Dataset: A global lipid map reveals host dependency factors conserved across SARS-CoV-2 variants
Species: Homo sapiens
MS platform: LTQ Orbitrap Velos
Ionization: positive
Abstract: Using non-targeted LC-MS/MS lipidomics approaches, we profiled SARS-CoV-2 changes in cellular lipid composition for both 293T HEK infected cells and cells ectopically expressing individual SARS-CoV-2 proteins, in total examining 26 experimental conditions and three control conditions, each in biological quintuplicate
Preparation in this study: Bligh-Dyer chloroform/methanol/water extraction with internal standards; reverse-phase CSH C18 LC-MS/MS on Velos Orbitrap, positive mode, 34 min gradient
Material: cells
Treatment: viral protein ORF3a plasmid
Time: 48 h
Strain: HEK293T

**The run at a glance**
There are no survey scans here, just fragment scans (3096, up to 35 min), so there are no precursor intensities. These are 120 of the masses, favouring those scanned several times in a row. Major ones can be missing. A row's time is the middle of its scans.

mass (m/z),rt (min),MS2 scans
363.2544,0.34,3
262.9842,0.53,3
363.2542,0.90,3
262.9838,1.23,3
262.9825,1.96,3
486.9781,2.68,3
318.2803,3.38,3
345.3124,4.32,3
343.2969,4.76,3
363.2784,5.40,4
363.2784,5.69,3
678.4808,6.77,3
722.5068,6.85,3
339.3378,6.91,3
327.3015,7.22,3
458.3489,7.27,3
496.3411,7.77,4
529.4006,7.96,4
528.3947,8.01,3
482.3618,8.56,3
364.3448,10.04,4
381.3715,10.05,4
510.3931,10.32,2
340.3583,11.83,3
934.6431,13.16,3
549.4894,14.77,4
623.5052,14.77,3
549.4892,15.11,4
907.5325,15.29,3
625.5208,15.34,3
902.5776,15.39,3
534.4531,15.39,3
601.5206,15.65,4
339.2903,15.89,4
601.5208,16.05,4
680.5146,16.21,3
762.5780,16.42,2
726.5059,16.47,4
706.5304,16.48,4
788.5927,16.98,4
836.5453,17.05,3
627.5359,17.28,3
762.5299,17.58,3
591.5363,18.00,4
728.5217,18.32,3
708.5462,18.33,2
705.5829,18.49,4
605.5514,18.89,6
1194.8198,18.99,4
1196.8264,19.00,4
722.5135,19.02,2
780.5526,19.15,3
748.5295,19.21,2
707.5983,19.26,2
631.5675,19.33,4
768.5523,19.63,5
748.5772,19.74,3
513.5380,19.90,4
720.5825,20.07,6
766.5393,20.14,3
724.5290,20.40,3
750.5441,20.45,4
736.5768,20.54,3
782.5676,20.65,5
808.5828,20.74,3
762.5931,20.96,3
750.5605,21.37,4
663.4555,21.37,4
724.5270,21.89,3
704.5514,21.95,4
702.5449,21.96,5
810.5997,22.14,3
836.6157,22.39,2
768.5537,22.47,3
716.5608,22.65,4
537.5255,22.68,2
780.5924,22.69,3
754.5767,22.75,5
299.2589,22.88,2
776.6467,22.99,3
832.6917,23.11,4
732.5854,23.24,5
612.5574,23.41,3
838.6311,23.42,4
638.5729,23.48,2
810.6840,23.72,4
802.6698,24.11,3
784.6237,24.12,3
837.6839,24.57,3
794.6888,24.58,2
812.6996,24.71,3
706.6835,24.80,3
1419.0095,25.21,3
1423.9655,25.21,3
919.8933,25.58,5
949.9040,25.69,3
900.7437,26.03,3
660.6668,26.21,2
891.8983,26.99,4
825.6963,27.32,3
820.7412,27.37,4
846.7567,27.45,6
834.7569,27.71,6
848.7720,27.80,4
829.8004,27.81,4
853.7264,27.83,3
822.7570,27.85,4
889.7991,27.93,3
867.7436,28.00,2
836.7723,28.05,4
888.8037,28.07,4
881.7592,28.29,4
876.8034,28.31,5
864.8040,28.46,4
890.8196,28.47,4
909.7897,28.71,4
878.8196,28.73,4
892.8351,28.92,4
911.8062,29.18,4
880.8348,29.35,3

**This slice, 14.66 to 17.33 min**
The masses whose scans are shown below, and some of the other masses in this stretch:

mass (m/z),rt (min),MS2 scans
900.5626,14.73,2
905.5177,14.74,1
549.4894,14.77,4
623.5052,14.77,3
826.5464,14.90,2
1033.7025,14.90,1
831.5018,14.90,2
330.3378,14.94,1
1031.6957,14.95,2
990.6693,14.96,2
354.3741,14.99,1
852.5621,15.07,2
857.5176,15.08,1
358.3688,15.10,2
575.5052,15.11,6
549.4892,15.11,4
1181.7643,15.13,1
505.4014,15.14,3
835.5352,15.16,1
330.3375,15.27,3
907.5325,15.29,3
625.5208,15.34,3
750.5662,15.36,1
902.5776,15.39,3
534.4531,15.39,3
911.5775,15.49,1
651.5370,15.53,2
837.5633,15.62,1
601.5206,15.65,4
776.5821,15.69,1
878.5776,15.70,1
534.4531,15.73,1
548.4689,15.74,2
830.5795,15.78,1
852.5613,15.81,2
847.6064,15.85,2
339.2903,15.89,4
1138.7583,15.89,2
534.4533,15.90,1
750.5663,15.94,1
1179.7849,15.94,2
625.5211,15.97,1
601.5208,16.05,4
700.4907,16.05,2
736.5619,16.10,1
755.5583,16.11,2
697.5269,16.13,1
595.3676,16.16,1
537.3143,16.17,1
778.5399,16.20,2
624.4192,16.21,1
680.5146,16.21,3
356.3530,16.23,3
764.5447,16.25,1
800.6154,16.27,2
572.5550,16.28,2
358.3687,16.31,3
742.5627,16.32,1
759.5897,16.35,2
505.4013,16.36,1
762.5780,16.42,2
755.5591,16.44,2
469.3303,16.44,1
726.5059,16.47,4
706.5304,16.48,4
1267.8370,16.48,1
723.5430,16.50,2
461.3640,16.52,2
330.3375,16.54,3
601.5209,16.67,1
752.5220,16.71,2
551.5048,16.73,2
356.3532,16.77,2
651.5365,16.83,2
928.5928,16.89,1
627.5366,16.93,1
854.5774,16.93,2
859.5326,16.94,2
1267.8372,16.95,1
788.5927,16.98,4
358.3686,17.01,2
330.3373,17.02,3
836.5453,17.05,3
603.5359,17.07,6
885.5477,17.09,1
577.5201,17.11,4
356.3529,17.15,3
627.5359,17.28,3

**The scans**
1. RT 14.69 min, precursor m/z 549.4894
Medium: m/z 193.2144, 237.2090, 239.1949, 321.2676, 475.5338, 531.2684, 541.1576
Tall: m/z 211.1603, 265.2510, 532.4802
The ion is C35H65O4+. This scan alone may not settle the call. Some main peaks are unassigned, so the spectrum may be mixed.

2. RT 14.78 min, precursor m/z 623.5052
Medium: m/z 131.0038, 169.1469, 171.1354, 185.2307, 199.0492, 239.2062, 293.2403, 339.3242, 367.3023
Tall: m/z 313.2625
The ion is C41H67O4+. This scan alone may not settle the call. Some main peaks are unassigned, so the spectrum may be mixed.

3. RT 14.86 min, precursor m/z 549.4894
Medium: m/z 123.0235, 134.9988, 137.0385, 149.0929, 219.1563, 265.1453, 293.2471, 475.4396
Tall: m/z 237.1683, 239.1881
The ion is C35H65O4+. This scan alone may not settle the call. Some main peaks are unassigned, so the spectrum may be mixed.

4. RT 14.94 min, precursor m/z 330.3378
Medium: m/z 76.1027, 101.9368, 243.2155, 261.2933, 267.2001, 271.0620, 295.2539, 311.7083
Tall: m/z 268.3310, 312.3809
Ion formula probably C20H44NO2+. This scan alone may not settle the call. Some main peaks are unassigned, so the spectrum may be mixed.

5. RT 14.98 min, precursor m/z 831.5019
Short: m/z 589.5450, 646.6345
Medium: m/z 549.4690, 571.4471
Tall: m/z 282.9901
Ion formula probably C41H77NaO13P+. This scan alone may not settle the call.

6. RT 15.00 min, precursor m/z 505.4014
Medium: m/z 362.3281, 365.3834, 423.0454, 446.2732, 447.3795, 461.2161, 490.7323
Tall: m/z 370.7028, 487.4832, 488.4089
Ion formula probably C30H53N2O4+. This scan alone may not settle the call. Some main peaks are unassigned, so the spectrum may be mixed.

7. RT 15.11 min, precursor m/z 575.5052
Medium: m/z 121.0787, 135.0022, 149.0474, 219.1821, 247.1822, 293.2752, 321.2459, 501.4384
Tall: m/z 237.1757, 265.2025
Ion formula probably C37H67O4+. This scan alone may not settle the call. Some main peaks are unassigned, so the spectrum may be mixed.

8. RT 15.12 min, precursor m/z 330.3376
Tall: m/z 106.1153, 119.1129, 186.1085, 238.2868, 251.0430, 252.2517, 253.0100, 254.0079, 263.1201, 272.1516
Ion formula probably C20H44NO2+. Some main peaks are unassigned, so the spectrum may be mixed.

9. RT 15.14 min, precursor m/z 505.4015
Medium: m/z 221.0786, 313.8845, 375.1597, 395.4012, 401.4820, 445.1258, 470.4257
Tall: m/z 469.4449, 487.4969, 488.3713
Ion formula probably C30H53N2O4+. This scan alone may not settle the call. Some main peaks are unassigned, so the spectrum may be mixed.

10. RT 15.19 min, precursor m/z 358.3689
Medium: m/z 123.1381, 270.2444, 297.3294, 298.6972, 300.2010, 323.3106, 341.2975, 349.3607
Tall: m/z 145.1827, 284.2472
Ion formula probably C22H48NO2+. Some main peaks are unassigned, so the spectrum may be mixed.

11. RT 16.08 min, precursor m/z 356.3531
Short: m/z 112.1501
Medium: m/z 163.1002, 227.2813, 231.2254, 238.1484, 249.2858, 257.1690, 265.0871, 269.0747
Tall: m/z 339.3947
Ion formula probably C22H46NO2+. Some main peaks are unassigned, so the spectrum may be mixed.

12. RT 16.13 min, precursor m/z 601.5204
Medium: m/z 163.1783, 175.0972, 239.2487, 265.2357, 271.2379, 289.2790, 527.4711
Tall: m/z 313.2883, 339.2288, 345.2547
Ion formula probably C39H69O4+. Some main peaks are unassigned, so the spectrum may be mixed.

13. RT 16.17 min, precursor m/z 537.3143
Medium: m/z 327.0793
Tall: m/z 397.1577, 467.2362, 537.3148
Ion formula probably C33H46O4P+. Estimated probability 0.81. Likely class: Organic phosphoric acids and derivatives.
Annotated peaks:
  327.0793 C18H16O4P+
  397.1577 C23H26O4P+
  467.2362 C28H36O4P+ (C5H10 lost)
  537.3148 precursor
Candidates for C33H45O4P [M+H]+, with the chance of each:
  tris[4-(2-methylbutan-2-yl)phenyl] phosphate, CCC(C)(C)c1ccc(OP(=O)(Oc2ccc(C(C)(C)CC)cc2)Oc2ccc(C(C)(C)CC)cc2)cc1, p=0.36
  tris[2-(2-methylbutan-2-yl)phenyl] phosphate, CCC(C)(C)c1ccccc1OP(=O)(Oc1ccccc1C(C)(C)CC)Oc1ccccc1C(C)(C)CC, p=0.10
  tris(2-pentylphenyl) phosphate, CCCCCc1ccccc1OP(=O)(Oc1ccccc1CCCCC)Oc1ccccc1CCCCC, p=0.04
  tris(4-pentylphenyl) phosphate, CCCCCc1ccc(OP(=O)(Oc2ccc(CCCCC)cc2)Oc2ccc(CCCCC)cc2)cc1, p=0.04
  not listed, p=0.46

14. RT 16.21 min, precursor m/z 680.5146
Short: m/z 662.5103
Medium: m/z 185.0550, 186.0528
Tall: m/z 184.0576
Ion formula probably C36H73NO8P+. The selected precursor is its M+2 isotope peak.

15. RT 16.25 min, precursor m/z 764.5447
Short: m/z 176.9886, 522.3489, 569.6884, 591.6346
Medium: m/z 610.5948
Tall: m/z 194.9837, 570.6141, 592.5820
Ion formula probably C40H79NO10P+. This scan alone may not settle the call.

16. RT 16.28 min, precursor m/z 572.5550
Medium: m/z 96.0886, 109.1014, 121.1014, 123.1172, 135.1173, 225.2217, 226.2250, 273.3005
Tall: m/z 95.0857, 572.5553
Fragments with one fitting formula: 135.1173 C10H15+, 123.1172 C9H15+, 121.1014 C9H13+, 109.1014 C8H13+, 95.0857 C7H11+.

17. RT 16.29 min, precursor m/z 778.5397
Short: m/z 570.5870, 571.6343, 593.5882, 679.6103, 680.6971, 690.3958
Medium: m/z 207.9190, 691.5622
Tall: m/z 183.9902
Ion formula probably C44H77NO8P+.

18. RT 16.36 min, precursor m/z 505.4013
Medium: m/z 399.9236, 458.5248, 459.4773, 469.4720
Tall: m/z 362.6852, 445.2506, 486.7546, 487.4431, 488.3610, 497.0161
Ion formula probably C30H53N2O4+. This scan alone may not settle the call. Some main peaks are unassigned, so the spectrum may be mixed.

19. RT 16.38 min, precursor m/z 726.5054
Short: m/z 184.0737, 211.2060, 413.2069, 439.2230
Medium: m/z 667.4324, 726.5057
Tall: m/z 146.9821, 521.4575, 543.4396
Likely formula C38H74NO8P ([M+Na]+, ion C38H74NNaO8P+). Estimated probability 0.87. Likely class: Glycerophospholipids.
Annotated peaks:
  146.9821 C2H5NaO4P+
  521.4575 C33H61O4+
  543.4396 C33H60NaO4+
  667.4324 C35H65NaO8P+ (C3H9N lost)
  726.5057 precursor

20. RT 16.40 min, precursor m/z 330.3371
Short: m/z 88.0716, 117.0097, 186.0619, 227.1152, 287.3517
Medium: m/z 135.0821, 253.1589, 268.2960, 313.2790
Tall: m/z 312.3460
Ion formula probably C20H44NO2+. Some main peaks are unassigned, so the spectrum may be mixed.

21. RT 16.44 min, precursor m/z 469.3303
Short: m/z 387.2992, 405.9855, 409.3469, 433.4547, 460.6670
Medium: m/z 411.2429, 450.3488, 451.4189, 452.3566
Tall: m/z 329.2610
Ion formula probably C28H46NaO4+. This scan alone may not settle the call. Some main peaks are unassigned, so the spectrum may be mixed.

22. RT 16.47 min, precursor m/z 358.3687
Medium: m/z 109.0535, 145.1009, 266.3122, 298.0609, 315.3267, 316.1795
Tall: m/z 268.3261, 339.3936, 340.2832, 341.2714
Ion formula probably C22H48NO2+.

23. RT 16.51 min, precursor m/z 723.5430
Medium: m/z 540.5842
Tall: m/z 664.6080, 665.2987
The ion is C39H77N2NaO6P+. This scan alone may not settle the call. Some main peaks are unassigned, so the spectrum may be mixed.

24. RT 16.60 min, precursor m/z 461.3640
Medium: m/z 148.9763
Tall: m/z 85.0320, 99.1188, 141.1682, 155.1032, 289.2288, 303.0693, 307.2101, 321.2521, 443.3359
Ion formula probably C29H49O4+. This scan alone may not settle the call. Some main peaks are unassigned, so the spectrum may be mixed.

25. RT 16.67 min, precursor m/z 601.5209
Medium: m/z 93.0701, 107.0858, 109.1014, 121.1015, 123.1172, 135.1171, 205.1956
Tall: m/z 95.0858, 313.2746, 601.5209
Ion formula probably C39H69O4+.
Annotated peaks:
  93.0701 C7H9+
  95.0858 C7H11+
  107.0858 C8H11+
  109.1014 C8H13+
  121.1015 C9H13+
  123.1172 C9H15+
  135.1171 C10H15+
  205.1956 C15H25+
  313.2746 C19H37O3+
  601.5209 precursor

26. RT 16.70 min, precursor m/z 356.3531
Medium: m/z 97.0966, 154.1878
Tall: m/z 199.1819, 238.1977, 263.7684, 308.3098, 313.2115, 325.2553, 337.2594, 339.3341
The ion is C22H46NO2+. Some main peaks are unassigned, so the spectrum may be mixed.

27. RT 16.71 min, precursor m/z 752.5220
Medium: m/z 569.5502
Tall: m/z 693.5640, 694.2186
The ion is C40H76NNaO8P+. This scan alone may not settle the call. Some main peaks are unassigned, so the spectrum may be mixed.

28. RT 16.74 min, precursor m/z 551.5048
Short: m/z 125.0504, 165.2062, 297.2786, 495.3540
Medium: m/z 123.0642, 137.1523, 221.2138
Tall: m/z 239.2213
Ion formula probably C35H67O4+. This scan alone may not settle the call. Some main peaks are unassigned, so the spectrum may be mixed.

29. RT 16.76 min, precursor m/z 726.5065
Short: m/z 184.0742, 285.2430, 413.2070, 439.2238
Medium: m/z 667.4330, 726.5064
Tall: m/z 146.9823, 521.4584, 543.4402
Likely formula C38H74NO8P ([M+Na]+, ion C38H74NNaO8P+). Estimated probability 0.87. Likely class: Glycerophospholipids.
Annotated peaks:
  146.9823 C2H5NaO4P+
  521.4584 C33H61O4+
  543.4402 C33H60NaO4+
  667.4330 C35H65NaO8P+ (C3H9N lost)
  726.5064 precursor

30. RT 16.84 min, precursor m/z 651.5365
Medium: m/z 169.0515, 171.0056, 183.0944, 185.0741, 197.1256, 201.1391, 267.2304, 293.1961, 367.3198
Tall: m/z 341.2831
Ion formula probably C43H71O4+. This scan alone may not settle the call.

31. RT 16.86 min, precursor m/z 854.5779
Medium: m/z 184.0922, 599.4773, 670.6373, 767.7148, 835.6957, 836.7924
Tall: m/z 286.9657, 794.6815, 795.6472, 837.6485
Ion formula probably C43H85NO13P+. This scan alone may not settle the call. Some main peaks are unassigned, so the spectrum may be mixed.

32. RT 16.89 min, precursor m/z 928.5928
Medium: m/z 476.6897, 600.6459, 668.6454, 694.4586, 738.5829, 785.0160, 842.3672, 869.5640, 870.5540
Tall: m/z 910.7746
Ion formula probably C49H87NO13P+. This scan alone may not settle the call.

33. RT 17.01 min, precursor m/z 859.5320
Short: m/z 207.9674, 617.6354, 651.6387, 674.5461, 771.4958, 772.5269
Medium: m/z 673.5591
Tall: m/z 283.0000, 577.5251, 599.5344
Ion formula probably C43H81NaO13P+. This scan alone may not settle the call.

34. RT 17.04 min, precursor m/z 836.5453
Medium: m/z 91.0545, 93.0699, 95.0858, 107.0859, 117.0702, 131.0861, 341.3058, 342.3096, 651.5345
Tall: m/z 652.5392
The ion is C46H79NO10P+.

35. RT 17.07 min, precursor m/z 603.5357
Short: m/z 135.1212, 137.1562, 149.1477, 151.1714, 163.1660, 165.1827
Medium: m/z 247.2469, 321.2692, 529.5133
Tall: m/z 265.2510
Ion formula probably C39H71O4+.

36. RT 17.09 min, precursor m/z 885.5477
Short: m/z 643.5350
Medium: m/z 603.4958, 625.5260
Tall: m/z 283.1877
Ion formula probably C45H83NaO13P+. This scan alone may not settle the call.

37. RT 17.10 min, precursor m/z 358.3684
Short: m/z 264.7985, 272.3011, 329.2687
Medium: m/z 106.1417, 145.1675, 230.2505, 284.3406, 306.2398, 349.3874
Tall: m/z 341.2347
Ion formula probably C22H48NO2+. This scan alone may not settle the call.

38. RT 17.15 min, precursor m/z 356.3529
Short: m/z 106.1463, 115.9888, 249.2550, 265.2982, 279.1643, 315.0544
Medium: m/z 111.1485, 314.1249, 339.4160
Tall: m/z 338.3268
Ion formula probably C22H46NO2+. Some main peaks are unassigned, so the spectrum may be mixed.

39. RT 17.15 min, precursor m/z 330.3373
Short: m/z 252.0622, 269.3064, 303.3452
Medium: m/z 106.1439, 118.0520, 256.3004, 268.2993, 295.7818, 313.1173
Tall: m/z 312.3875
The ion is C20H44NO2+. Some main peaks are unassigned, so the spectrum may be mixed.

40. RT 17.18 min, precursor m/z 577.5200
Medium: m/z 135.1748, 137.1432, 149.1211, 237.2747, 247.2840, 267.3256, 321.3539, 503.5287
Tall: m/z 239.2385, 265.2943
Ion formula probably C37H69O4+. Some main peaks are unassigned, so the spectrum may be mixed.

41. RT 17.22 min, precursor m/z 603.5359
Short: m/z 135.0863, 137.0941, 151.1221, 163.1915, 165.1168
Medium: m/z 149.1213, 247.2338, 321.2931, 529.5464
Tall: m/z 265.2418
The ion is C39H71O4+. This scan alone may not settle the call. Some main peaks are unassigned, so the spectrum may be mixed.

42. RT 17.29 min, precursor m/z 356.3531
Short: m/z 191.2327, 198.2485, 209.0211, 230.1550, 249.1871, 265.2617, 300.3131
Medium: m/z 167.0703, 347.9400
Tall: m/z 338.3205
The ion is C22H46NO2+.

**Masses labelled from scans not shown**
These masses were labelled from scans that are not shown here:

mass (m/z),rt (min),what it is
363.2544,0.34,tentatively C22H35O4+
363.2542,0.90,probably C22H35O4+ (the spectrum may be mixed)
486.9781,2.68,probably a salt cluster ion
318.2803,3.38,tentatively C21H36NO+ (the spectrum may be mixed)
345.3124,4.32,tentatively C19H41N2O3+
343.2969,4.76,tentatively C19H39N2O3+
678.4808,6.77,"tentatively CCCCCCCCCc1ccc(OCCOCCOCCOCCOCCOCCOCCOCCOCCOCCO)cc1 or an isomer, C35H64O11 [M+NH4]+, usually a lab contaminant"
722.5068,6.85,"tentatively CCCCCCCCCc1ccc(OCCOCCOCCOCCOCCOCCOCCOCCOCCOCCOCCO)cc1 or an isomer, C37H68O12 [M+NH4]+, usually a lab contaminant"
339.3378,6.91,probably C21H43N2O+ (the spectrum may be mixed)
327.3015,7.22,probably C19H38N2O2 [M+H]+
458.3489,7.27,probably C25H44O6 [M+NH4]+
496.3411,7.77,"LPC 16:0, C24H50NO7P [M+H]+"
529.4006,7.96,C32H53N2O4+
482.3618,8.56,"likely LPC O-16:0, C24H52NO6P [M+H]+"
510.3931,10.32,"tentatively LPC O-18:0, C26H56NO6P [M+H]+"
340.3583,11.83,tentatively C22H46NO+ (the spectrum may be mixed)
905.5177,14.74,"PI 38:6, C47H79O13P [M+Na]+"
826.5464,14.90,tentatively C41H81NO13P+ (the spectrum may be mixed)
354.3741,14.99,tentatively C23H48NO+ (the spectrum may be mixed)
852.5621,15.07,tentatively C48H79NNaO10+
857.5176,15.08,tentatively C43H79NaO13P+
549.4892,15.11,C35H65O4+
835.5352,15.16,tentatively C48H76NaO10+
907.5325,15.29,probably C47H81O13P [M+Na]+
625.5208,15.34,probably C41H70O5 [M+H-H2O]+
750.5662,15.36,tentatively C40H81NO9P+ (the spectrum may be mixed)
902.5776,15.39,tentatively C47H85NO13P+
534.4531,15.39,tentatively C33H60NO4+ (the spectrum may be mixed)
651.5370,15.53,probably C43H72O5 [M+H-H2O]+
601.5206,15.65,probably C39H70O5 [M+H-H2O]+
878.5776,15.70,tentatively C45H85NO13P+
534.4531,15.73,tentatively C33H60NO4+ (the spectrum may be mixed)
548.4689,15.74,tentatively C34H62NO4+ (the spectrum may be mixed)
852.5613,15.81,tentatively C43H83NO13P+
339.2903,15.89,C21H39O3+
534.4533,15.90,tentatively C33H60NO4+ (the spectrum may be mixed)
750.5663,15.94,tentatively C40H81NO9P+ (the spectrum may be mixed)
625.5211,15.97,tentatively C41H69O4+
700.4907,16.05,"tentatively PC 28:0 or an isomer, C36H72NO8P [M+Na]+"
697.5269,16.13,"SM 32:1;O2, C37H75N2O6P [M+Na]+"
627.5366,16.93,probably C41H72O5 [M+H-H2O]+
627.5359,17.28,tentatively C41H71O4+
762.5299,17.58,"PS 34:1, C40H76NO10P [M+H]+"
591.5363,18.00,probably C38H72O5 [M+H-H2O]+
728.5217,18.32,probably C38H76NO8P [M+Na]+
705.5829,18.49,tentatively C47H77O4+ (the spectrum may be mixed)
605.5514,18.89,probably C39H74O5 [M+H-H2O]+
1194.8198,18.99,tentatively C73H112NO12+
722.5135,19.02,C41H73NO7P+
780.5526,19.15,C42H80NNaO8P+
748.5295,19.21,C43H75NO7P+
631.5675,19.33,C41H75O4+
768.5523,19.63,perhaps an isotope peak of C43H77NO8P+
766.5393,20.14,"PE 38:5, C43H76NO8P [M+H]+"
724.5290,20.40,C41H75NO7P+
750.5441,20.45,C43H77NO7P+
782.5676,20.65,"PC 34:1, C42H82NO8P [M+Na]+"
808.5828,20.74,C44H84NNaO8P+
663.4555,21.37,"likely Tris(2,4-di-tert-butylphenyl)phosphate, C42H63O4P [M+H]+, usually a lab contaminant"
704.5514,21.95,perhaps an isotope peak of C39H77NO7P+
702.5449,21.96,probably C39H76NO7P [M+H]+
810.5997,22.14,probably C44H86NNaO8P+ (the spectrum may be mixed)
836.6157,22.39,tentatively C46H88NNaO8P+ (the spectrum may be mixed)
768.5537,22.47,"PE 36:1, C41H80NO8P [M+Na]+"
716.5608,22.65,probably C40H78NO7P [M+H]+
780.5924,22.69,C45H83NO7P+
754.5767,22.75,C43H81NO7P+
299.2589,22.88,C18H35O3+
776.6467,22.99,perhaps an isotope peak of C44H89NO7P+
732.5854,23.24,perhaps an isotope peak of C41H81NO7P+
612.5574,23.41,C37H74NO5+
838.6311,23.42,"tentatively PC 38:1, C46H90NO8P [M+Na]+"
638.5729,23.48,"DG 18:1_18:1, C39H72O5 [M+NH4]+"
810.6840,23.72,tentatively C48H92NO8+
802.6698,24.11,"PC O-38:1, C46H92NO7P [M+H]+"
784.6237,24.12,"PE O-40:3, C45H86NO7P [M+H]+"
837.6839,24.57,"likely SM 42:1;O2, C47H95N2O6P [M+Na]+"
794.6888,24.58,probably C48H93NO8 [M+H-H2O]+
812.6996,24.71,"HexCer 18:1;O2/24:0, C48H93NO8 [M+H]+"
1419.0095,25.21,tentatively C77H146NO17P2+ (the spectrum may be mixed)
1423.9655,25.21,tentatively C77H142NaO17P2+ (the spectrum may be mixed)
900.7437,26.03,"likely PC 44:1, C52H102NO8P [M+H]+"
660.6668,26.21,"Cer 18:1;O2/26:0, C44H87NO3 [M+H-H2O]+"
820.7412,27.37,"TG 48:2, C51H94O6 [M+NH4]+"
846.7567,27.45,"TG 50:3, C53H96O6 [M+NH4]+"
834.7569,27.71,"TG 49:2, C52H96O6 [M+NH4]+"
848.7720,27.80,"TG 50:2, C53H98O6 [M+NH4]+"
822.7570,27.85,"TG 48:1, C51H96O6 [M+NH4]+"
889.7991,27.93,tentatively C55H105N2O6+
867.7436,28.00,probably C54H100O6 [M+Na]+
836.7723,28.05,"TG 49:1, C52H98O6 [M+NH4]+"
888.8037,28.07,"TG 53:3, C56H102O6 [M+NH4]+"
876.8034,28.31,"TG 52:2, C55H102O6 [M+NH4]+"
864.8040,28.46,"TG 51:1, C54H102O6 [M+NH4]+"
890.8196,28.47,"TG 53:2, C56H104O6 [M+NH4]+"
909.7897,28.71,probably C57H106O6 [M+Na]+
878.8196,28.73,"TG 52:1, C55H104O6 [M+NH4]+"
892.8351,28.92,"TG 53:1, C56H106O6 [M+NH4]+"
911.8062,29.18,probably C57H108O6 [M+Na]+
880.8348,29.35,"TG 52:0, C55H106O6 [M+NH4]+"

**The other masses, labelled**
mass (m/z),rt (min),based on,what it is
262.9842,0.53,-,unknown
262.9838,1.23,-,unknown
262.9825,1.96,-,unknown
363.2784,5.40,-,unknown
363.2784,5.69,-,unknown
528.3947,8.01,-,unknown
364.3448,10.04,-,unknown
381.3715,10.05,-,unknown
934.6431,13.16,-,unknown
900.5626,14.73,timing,probably [M+NH4]+ of the molecule that gives 905.5177 (PI 38:6)
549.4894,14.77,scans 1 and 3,probably C35H65O4+ (the spectrum may be mixed)
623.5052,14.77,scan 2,probably C41H67O4+ (the spectrum may be mixed)
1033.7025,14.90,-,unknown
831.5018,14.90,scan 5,tentatively C41H77NaO13P+
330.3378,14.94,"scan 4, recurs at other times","tentatively C20H44NO2+ (the spectrum may be mixed) (perhaps background, or a peak's tail)"
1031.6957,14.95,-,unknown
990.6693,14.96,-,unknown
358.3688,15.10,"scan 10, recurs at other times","tentatively C22H48NO2+ (the spectrum may be mixed) (perhaps background, or a peak's tail)"
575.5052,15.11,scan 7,tentatively C37H67O4+ (the spectrum may be mixed)
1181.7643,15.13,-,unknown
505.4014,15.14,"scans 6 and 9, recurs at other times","tentatively C30H53N2O4+ (the spectrum may be mixed) (perhaps background, or a peak's tail)"
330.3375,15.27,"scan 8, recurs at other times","tentatively C20H44NO2+ (the spectrum may be mixed) (perhaps background, or a peak's tail)"
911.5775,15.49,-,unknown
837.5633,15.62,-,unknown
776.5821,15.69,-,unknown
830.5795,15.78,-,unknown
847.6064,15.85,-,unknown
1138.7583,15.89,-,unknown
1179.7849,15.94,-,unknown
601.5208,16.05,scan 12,tentatively C39H69O4+ (the spectrum may be mixed)
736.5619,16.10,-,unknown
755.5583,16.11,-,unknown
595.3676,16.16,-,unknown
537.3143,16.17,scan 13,tentatively C33H46O4P+
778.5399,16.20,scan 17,tentatively C44H77NO8P+
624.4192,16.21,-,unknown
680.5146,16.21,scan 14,perhaps an isotope peak of C36H73NO8P+
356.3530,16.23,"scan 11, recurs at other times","tentatively C22H46NO2+ (the spectrum may be mixed) (perhaps background, or a peak's tail)"
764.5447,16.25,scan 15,tentatively C40H79NO10P+
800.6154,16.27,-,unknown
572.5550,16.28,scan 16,unknown
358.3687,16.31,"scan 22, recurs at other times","tentatively C22H48NO2+ (perhaps background, or a peak's tail)"
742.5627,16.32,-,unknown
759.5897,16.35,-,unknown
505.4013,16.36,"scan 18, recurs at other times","tentatively C30H53N2O4+ (the spectrum may be mixed) (perhaps background, or a peak's tail)"
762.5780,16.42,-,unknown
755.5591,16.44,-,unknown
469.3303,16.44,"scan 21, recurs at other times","tentatively C28H46NaO4+ (the spectrum may be mixed) (perhaps background, or a peak's tail)"
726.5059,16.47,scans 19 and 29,probably C38H74NO8P [M+Na]+
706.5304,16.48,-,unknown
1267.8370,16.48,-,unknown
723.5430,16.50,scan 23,probably C39H77N2NaO6P+ (the spectrum may be mixed)
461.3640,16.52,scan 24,tentatively C29H49O4+ (the spectrum may be mixed)
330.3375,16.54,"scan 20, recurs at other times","tentatively C20H44NO2+ (the spectrum may be mixed) (perhaps background, or a peak's tail)"
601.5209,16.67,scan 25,tentatively C39H69O4+
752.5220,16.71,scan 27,probably C40H76NNaO8P+ (the spectrum may be mixed)
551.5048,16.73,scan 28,tentatively C35H67O4+ (the spectrum may be mixed)
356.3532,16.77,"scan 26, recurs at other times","probably C22H46NO2+ (the spectrum may be mixed) (perhaps background, or a peak's tail)"
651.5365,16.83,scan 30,tentatively C43H71O4+
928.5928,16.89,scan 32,tentatively C49H87NO13P+
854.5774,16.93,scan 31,tentatively C43H85NO13P+ (the spectrum may be mixed)
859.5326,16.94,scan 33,tentatively C43H81NaO13P+
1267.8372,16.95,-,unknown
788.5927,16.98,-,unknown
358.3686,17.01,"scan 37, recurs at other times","tentatively C22H48NO2+ (perhaps background, or a peak's tail)"
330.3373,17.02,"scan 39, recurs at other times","probably C20H44NO2+ (the spectrum may be mixed) (perhaps background, or a peak's tail)"
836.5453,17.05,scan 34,probably C46H79NO10P+
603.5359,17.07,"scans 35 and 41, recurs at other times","tentatively C39H71O4+ (perhaps background, or a peak's tail)"
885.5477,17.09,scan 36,tentatively C45H83NaO13P+
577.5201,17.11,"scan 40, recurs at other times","tentatively C37H69O4+ (the spectrum may be mixed) (perhaps background, or a peak's tail)"
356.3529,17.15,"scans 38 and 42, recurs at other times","tentatively C22H46NO2+ (the spectrum may be mixed) (perhaps background, or a peak's tail)"
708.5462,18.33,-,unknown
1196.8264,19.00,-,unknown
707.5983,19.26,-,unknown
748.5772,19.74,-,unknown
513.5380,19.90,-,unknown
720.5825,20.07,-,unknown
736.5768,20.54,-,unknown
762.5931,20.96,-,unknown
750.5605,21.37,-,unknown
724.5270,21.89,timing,probably [M+Na]+ of the molecule that gives 702.5449 (C39H76NO7P)
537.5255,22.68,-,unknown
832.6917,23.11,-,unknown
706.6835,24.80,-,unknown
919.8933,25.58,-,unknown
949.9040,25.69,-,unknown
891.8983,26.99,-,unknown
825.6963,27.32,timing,probably [M+Na]+ of the molecule that gives 820.7412 (TG 48:2)
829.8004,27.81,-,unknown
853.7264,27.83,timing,probably [M+Na]+ of the molecule that gives 848.7720 (TG 50:2)
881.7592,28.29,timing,probably [M+Na]+ of the molecule that gives 876.8034 (TG 52:2)

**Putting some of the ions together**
- At 14.74 min, 2 masses probably come from one molecule, PI 38:6 (C47H79O13P): 905.5177 [M+Na]+ and 900.5626 [M+NH4]+.
- At 21.96 min, 2 masses probably come from one molecule, C39H76NO7P: 702.5449 [M+H]+ and 724.5270 [M+Na]+.
- At 27.37 min, 2 masses probably come from one molecule, TG 48:2 (C51H94O6): 820.7412 [M+NH4]+ and 825.6963 [M+Na]+.
- At 27.80 min, 2 masses probably come from one molecule, TG 50:2 (C53H98O6): 848.7720 [M+NH4]+ and 853.7264 [M+Na]+.
- At 28.31 min, 2 masses probably come from one molecule, TG 52:2 (C55H102O6): 876.8034 [M+NH4]+ and 881.7592 [M+Na]+.